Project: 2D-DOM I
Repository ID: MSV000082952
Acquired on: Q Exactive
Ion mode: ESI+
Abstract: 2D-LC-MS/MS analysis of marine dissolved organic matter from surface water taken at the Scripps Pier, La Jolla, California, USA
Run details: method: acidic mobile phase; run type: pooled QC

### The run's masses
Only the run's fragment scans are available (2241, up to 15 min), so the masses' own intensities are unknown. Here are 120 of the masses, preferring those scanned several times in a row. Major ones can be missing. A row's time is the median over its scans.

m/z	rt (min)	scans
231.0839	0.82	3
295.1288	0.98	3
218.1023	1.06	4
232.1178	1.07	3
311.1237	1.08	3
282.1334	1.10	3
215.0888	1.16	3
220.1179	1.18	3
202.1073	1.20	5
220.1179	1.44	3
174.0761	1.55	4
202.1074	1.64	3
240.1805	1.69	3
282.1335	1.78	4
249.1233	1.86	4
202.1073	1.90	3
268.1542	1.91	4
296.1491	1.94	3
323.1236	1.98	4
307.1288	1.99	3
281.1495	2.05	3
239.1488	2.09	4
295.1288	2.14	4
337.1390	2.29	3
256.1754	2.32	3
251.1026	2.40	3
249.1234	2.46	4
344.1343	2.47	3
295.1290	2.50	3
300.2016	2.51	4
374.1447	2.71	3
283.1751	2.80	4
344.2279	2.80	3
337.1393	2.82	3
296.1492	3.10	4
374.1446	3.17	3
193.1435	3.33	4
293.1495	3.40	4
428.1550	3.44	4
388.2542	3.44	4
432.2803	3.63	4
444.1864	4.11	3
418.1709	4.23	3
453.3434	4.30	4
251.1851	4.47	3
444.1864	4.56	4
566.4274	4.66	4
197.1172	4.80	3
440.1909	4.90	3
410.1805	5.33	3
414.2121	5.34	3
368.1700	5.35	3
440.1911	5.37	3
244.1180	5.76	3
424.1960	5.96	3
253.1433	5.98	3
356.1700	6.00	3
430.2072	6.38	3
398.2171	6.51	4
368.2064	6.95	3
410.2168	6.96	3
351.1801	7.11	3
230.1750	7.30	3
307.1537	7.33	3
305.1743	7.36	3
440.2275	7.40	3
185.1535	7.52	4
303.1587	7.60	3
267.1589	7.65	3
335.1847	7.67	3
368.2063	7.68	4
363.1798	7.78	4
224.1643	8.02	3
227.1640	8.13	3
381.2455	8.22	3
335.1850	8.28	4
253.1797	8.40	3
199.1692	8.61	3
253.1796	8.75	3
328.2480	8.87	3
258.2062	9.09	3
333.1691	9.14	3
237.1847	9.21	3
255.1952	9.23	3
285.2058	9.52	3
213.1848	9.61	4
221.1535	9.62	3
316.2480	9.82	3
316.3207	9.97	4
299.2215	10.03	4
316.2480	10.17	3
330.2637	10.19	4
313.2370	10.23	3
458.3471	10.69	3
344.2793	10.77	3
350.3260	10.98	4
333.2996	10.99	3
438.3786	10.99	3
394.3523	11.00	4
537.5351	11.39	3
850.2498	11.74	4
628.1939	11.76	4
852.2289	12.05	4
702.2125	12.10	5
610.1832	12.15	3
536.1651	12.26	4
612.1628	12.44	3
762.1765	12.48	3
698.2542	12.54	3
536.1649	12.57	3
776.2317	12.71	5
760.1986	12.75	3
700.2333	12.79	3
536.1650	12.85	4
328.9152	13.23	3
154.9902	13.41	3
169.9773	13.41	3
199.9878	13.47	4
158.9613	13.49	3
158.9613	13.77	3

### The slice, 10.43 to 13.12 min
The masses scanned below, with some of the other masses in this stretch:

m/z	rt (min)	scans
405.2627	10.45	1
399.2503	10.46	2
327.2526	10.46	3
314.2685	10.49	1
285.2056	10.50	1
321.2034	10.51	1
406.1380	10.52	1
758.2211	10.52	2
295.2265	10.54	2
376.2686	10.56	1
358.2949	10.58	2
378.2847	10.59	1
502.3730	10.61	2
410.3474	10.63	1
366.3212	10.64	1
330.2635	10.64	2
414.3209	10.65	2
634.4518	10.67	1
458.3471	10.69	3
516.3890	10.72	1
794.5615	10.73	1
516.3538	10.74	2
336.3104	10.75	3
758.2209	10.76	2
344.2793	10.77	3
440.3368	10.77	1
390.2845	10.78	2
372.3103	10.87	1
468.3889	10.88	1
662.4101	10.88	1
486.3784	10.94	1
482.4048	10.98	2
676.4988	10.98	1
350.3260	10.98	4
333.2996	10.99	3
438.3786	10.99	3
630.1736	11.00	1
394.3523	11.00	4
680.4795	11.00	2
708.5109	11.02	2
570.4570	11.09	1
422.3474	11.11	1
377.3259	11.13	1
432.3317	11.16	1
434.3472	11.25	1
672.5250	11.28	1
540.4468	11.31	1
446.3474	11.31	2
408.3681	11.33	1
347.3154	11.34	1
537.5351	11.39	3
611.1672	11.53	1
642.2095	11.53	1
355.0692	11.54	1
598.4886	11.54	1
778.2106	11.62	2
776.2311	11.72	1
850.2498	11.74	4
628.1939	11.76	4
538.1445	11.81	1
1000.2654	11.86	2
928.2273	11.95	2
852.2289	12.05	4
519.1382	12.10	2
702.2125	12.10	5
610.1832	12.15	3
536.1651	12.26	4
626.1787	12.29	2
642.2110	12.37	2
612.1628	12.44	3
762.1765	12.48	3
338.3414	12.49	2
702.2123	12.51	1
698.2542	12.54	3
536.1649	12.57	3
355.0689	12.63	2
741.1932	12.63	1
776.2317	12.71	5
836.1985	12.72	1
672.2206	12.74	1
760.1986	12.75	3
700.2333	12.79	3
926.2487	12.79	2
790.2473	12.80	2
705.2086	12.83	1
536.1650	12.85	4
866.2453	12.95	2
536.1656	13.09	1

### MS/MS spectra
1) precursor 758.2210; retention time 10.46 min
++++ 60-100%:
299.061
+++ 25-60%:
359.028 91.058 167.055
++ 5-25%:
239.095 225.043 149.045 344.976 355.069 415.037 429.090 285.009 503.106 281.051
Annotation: Likely siloxane background ion.

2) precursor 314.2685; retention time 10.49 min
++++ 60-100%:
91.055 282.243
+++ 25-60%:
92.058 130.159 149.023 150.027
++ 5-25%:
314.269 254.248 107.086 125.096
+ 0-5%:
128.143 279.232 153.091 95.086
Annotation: Losses from the precursor: CH4O to 282.243, C2H4O2 to 254.248. Ion C18H36NO3+, likely [M+H]+ of C18H35NO3; structure open. This scan alone may not settle the call.

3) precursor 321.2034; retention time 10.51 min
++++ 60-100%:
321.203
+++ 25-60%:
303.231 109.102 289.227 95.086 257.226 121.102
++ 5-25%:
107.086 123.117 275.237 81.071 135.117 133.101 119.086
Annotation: Fragment formulas: 121.102 C9H13+, 109.102 C8H13+, 107.086 C8H11+, 95.086 C7H11+. Best ion formula, uncertain: C17H30NaO4+.

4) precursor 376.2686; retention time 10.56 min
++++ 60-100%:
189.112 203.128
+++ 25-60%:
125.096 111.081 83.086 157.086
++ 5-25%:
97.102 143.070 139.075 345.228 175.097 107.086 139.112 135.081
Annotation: Losses from the precursor: CH5N to 345.228. Ion C19H38NO6+, likely [M+NH4]+ of C19H34O6; structure open.

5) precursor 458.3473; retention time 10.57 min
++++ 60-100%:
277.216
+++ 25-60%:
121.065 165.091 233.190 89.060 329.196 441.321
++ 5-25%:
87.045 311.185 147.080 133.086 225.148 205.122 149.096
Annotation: Losses from the precursor: NH3 to 441.321. Assigned ions: 441.321 C25H45O6+, 329.196 C17H29O6+, 233.190 C16H25O+, 165.091 C10H13O2+, 121.065 C8H9O+, 87.045 C4H7O2+. Ion C25H48NO6+, likely [M+NH4]+ of C25H44O6; structure open.

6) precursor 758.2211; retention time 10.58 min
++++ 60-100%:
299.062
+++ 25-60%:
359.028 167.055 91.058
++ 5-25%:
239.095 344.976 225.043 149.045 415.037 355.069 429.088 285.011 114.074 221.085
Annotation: Likely siloxane background ion.

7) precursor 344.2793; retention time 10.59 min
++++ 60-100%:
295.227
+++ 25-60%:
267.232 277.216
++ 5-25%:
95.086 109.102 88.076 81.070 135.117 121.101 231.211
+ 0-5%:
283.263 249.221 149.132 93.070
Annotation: Composition C19H38NO4+; not identified further. Class: Fatty Acyls.

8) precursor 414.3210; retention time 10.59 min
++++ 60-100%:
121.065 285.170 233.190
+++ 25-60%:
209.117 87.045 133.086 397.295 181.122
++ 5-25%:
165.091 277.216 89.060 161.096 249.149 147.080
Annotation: Composition C23H44NO5+; not identified further. Class: Benzene and substituted derivatives.

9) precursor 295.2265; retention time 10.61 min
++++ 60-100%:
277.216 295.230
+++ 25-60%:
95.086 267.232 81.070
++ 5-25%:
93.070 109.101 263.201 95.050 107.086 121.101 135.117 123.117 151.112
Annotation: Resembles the [M+H]+ spectrum of 8-[3-oxo-2-[(E)-pent-2-enyl]cyclopenten-1-yl]octanoic acid (CCC=CCC1=C(CCCCCCCC(=O)O)CCC1=O, m/z 293.2111); the precursor differs by +H2. That gives C18H30O3 ([M+H]+). The scaffold is a hypothesis.

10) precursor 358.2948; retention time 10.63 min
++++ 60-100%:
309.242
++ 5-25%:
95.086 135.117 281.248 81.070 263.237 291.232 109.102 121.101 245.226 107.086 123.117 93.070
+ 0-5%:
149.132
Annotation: Ion C20H40NO4+, likely [M+NH4]+ of C20H36O4; structure open.

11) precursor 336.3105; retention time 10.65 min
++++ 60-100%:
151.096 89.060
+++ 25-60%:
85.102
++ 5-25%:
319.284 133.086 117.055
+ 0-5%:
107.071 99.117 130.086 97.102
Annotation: Losses from the precursor: NH3 to 319.284. Likely Triethylene Glycol Monododecyl Ether, CCCCCCCCCCCCOCCOCCOCCO or a close isomer (C18H38O4, [M+NH4]+). Class: Organooxygen compounds.

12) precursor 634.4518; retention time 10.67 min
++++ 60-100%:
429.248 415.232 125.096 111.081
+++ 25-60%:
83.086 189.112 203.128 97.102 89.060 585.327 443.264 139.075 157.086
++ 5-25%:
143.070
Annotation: Assigned ions: 125.096 C8H13O+, 111.081 C7H11O+, 83.086 C6H11+. Ion C33H64NO10+, likely [M+NH4]+ of C33H60O10; structure open.

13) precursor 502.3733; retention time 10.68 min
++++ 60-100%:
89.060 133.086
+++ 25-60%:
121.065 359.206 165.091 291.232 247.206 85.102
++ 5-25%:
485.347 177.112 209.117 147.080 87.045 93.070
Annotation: Losses from the precursor: NH3 to 485.347. Ion C27H52NO7+, likely [M+NH4]+ of C27H48O7; structure open. Class: Benzene and substituted derivatives.
Ranked candidates for C27H48O7 [M+NH4]+:
  CCCCCCC(C)(C)c1ccc(OCCOCCOCCOCCOCCOCCO)cc1 (21%)
  CCCCCCCCCc1ccc(OCCOCCOCCOCCOCCOCCO)cc1 (14%)
  none of these (65%)

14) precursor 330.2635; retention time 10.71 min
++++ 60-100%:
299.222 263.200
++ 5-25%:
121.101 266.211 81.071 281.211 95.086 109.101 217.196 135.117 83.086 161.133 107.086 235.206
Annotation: Assigned product ions: 299.222 C17H31O4+, 263.200 C17H27O2+. Composition C18H36NO4+; not identified further.

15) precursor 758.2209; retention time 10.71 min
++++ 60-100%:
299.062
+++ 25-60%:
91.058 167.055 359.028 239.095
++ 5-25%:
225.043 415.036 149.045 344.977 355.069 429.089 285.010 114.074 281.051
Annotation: Likely siloxane background ion.

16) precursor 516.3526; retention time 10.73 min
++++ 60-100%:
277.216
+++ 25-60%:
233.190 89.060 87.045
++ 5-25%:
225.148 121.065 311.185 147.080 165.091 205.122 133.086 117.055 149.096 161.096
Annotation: Candidate ion formulas, none certain: C27H50NO8+ 0.83. Assuming C27H50NO8+: peaks explained: 311.185 C17H27O5+, 277.216 C18H29O2+, 233.190 C16H25O+, 225.148 C13H21O3+, 121.065 C8H9O+, 87.045 C4H7O2+.

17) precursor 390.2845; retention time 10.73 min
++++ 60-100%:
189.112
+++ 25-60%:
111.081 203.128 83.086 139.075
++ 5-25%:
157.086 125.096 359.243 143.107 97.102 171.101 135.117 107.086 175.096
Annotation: Fragment formulas: 203.128 C10H19O4+, 189.112 C9H17O4+, 111.081 C7H11O+. Composition C20H40NO6+; not identified further.

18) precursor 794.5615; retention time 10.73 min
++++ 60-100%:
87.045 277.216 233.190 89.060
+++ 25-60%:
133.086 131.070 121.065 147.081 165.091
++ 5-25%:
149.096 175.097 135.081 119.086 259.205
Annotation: Ion C41H80NO13+, likely [M+NH4]+ of C41H76O13; structure open.

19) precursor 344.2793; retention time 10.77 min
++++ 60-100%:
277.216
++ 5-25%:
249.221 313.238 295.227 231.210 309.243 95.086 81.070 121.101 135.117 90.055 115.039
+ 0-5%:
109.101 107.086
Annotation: Fragment formulas: 313.238 C18H33O4+, 295.227 C18H31O3+, 277.216 C18H29O2+, 249.221 C17H29O+. Composition C19H38NO4+; not identified further.

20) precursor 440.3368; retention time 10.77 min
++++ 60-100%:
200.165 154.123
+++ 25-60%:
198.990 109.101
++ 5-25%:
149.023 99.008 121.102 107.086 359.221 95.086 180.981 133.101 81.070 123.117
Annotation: Peaks explained: 200.165 C11H22NO2+, 154.123 C9H16NO+, 149.023 C8H5O3+, 121.102 C9H13+, 109.101 C8H13+, 99.008 C4H3O3+. Best ion formula, uncertain: C25H46NO5+.

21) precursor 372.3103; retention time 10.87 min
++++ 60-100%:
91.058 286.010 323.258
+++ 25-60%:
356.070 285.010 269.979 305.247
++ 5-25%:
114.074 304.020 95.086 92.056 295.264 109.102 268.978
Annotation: Ion C21H42NO4+, likely [M+NH4]+ of C21H38O4; structure open. Much of the strong signal is not assigned to this ion.

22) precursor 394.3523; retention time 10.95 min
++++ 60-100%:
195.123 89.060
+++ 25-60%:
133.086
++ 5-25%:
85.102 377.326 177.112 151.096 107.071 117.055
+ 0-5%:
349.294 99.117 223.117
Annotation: Ion C21H48NO5+, likely [M+NH4]+ of C21H44O5; structure open. Class: Organooxygen compounds.
Ranked candidates for C21H44O5 [M+NH4]+:
  2-[2-[2-(2-tridecoxyethoxy)ethoxy]ethoxy]ethanol, CCCCCCCCCCCCCOCCOCCOCCOCCO (13%)
  2-[2-[2-(2-tridecan-7-yloxyethoxy)ethoxy]ethoxy]ethanol, CCCCCCC(CCCCCC)OCCOCCOCCOCCO (6%)
  CCCCCCCCCCCC(C)OCCOCCOCCOCCO (in silico) (4%)
  none of these (77%)

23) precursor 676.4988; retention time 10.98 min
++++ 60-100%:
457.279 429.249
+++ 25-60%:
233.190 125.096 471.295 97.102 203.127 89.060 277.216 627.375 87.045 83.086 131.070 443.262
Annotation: Ion C36H70NO10+, likely [M+NH4]+ of C36H66O10; structure open. This scan alone may not settle the call.
Ranked candidates for C36H66O10 [M+NH4]+:
  CCCCCCCCCCCCc1ccc(OCCOCCOCCOCCOCCOCCOCCOCCOCCO)cc1 (6%)
  CCCCOCCOCCOCCOCCOCCOCCOCCOCCOCCOc1ccc(C(C)(C)CC(C)(C)C)cc1 (in silico) (4%)
  CCCCCCCCc1ccc(OCCOCCOCCOCCOCCOCCOCCOCCOCCOCCCC)cc1 (3%)
  none of these (87%)

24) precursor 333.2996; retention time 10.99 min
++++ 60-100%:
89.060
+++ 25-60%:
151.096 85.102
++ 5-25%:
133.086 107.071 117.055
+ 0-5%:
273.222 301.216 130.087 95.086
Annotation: Assigned product ions: 151.096 C6H15O4+, 85.102 C6H13+. Composition C19H41O4+; not identified further. Class: Organooxygen compounds.

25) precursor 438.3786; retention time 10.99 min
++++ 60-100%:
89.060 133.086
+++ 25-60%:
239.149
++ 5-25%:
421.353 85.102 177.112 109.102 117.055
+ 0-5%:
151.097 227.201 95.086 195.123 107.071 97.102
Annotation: Assigned ions: 421.353 C23H49O6+, 239.149 C10H23O6+, 85.102 C6H13+. Ion C23H52NO6+, likely [M+NH4]+ of C23H48O6; structure open. Class: Organooxygen compounds.

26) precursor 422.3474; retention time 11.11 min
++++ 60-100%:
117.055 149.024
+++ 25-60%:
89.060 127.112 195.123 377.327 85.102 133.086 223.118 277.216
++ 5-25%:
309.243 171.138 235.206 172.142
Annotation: Losses from the precursor: CH3NO to 377.327. Fragment formulas: 377.327 C21H45O5+, 223.118 C9H19O6+, 195.123 C8H19O5+, 127.112 C8H15O+, 117.055 C5H9O3+, 85.102 C6H13+. Ion C22H48NO6+, likely [M+NH4]+ of C22H44O6; structure open.

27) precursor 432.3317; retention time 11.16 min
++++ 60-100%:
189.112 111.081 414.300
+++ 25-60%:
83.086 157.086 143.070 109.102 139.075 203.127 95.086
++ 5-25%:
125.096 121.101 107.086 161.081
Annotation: Best ion formula, uncertain: C23H46NO6+.

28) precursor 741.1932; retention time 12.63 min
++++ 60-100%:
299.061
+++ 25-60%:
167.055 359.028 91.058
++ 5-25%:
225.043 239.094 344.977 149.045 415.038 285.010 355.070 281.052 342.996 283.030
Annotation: Likely siloxane background ion.

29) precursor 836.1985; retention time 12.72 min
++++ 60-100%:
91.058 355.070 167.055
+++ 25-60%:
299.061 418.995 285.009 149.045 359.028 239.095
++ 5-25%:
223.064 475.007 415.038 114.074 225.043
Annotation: Likely siloxane background ion.

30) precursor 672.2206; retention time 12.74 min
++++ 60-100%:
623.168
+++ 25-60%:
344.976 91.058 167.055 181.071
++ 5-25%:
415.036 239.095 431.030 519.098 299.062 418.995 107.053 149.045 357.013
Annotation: Small ions: 149.045 C5H9O5+.

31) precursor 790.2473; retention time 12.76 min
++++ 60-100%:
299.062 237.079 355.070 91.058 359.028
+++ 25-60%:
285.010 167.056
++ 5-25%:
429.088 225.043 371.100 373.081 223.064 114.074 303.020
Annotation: Likely siloxane background ion.

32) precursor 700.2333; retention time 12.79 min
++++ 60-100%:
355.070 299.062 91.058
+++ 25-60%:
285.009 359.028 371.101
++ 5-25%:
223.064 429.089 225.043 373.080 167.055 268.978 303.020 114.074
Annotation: Likely siloxane background ion.

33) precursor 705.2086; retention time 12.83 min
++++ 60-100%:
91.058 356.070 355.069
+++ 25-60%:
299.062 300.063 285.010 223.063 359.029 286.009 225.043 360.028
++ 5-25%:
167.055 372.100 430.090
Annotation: Likely siloxane background ion.

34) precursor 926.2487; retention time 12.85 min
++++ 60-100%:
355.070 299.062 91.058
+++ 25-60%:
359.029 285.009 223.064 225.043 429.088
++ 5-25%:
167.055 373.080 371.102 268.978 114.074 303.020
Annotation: Likely siloxane background ion.

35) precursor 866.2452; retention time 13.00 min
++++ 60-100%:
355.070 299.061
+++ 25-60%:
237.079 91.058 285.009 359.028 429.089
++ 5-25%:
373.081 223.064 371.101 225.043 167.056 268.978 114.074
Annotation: Likely siloxane background ion.

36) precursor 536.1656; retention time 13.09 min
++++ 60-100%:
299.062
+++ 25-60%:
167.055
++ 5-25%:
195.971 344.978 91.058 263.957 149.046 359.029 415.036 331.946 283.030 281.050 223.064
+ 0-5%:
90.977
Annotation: Likely siloxane background ion.

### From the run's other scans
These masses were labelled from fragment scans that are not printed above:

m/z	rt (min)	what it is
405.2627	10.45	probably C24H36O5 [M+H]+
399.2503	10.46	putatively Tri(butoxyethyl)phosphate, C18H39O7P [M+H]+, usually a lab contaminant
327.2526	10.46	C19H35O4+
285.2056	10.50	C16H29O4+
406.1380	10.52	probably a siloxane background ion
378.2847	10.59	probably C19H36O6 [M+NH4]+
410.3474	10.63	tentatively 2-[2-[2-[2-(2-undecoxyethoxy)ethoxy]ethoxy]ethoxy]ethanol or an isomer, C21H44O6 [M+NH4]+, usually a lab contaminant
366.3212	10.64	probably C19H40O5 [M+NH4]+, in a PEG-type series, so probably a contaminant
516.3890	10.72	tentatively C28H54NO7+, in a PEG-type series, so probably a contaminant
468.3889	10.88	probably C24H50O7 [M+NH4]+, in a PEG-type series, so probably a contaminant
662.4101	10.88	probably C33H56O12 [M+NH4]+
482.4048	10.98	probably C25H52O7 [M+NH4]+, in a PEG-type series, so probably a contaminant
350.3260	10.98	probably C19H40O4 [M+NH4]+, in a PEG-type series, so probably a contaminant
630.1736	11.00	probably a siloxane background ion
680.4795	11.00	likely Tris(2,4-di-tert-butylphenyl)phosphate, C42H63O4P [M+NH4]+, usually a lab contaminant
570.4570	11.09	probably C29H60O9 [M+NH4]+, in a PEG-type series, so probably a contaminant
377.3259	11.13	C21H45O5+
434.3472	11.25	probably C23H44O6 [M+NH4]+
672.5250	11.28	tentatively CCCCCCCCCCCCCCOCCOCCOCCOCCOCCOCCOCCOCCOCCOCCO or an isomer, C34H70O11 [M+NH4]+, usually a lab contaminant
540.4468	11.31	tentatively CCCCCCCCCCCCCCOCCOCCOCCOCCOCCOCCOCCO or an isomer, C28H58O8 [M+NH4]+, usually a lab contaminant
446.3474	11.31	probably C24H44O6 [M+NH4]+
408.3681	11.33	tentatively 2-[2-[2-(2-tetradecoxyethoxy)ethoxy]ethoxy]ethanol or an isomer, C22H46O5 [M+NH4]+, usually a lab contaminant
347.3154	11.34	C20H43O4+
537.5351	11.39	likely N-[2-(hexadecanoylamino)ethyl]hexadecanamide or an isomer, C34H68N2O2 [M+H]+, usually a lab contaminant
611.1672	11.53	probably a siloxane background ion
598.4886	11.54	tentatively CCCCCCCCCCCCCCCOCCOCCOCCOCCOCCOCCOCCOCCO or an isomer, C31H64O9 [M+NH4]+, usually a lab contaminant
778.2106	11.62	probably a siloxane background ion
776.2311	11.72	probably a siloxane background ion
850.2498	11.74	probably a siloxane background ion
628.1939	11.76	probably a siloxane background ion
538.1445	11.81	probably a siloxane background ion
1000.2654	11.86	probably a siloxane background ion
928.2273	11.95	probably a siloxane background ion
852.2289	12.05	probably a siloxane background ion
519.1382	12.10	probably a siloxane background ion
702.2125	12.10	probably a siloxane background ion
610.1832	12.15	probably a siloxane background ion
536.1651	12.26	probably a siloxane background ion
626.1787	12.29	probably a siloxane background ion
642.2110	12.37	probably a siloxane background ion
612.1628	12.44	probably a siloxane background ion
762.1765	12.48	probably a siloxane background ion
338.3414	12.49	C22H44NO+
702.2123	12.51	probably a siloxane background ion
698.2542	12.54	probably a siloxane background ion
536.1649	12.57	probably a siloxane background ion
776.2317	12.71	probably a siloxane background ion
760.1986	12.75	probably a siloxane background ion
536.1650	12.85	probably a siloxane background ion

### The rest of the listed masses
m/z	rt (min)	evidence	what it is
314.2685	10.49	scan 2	probably C18H35NO3 [M+H]+
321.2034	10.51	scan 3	tentatively C17H30NaO4+
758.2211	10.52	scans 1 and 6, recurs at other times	probably a siloxane background ion (perhaps background, or a peak's tail)
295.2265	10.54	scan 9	probably C18H30O3 [M+H]+
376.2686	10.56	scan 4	probably C19H34O6 [M+NH4]+
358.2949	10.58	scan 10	probably C20H36O4 [M+NH4]+
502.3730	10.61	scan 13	probably C27H48O7 [M+NH4]+, in a PEG-type series, so probably a contaminant
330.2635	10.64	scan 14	C18H36NO4+
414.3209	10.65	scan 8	C23H44NO5+, in a PEG-type series, so probably a contaminant
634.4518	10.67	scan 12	probably C33H60O10 [M+NH4]+, in a PEG-type series, so probably a contaminant
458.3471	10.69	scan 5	probably C25H44O6 [M+NH4]+, in a PEG-type series, so probably a contaminant
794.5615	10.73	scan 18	probably C41H76O13 [M+NH4]+
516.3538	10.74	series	probably a PEG-type polymer or detergent, in a series with steps of C2H4O
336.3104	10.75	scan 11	likely Triethylene Glycol Monododecyl Ether or an isomer, C18H38O4 [M+NH4]+, usually a lab contaminant
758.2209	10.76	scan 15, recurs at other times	probably a siloxane background ion (perhaps background, or a peak's tail)
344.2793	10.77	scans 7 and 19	C19H38NO4+
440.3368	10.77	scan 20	tentatively C25H46NO5+
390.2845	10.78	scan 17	C20H40NO6+
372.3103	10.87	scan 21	probably C21H38O4 [M+NH4]+ (the spectrum may be mixed)
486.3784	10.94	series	probably a PEG-type polymer or detergent, in a series with steps of C2H4O
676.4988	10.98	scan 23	probably C36H66O10 [M+NH4]+
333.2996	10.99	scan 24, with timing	probably [M+H]+ of the molecule that gives 350.3260 (C19H40O4), in a PEG-type series, so probably a contaminant
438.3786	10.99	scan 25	probably C23H48O6 [M+NH4]+, in a PEG-type series, so probably a contaminant
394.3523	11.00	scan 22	probably C21H44O5 [M+NH4]+, in a PEG-type series, so probably a contaminant
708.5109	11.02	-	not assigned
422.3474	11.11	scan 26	probably C22H44O6 [M+NH4]+
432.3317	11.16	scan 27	tentatively C23H46NO6+
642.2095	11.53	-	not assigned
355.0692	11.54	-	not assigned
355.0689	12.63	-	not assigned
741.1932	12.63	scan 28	probably a siloxane background ion
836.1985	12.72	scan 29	probably a siloxane background ion
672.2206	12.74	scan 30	not assigned
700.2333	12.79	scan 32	probably a siloxane background ion
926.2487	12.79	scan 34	probably a siloxane background ion
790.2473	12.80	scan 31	probably a siloxane background ion
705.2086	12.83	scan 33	probably a siloxane background ion
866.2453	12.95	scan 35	probably a siloxane background ion
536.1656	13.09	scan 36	probably a siloxane background ion

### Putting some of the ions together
- At 10.98 min, 2 masses probably come from one molecule, C19H40O4, in a PEG-type series, so probably a contaminant: 350.3260 [M+NH4]+ and 333.2996 [M+H]+.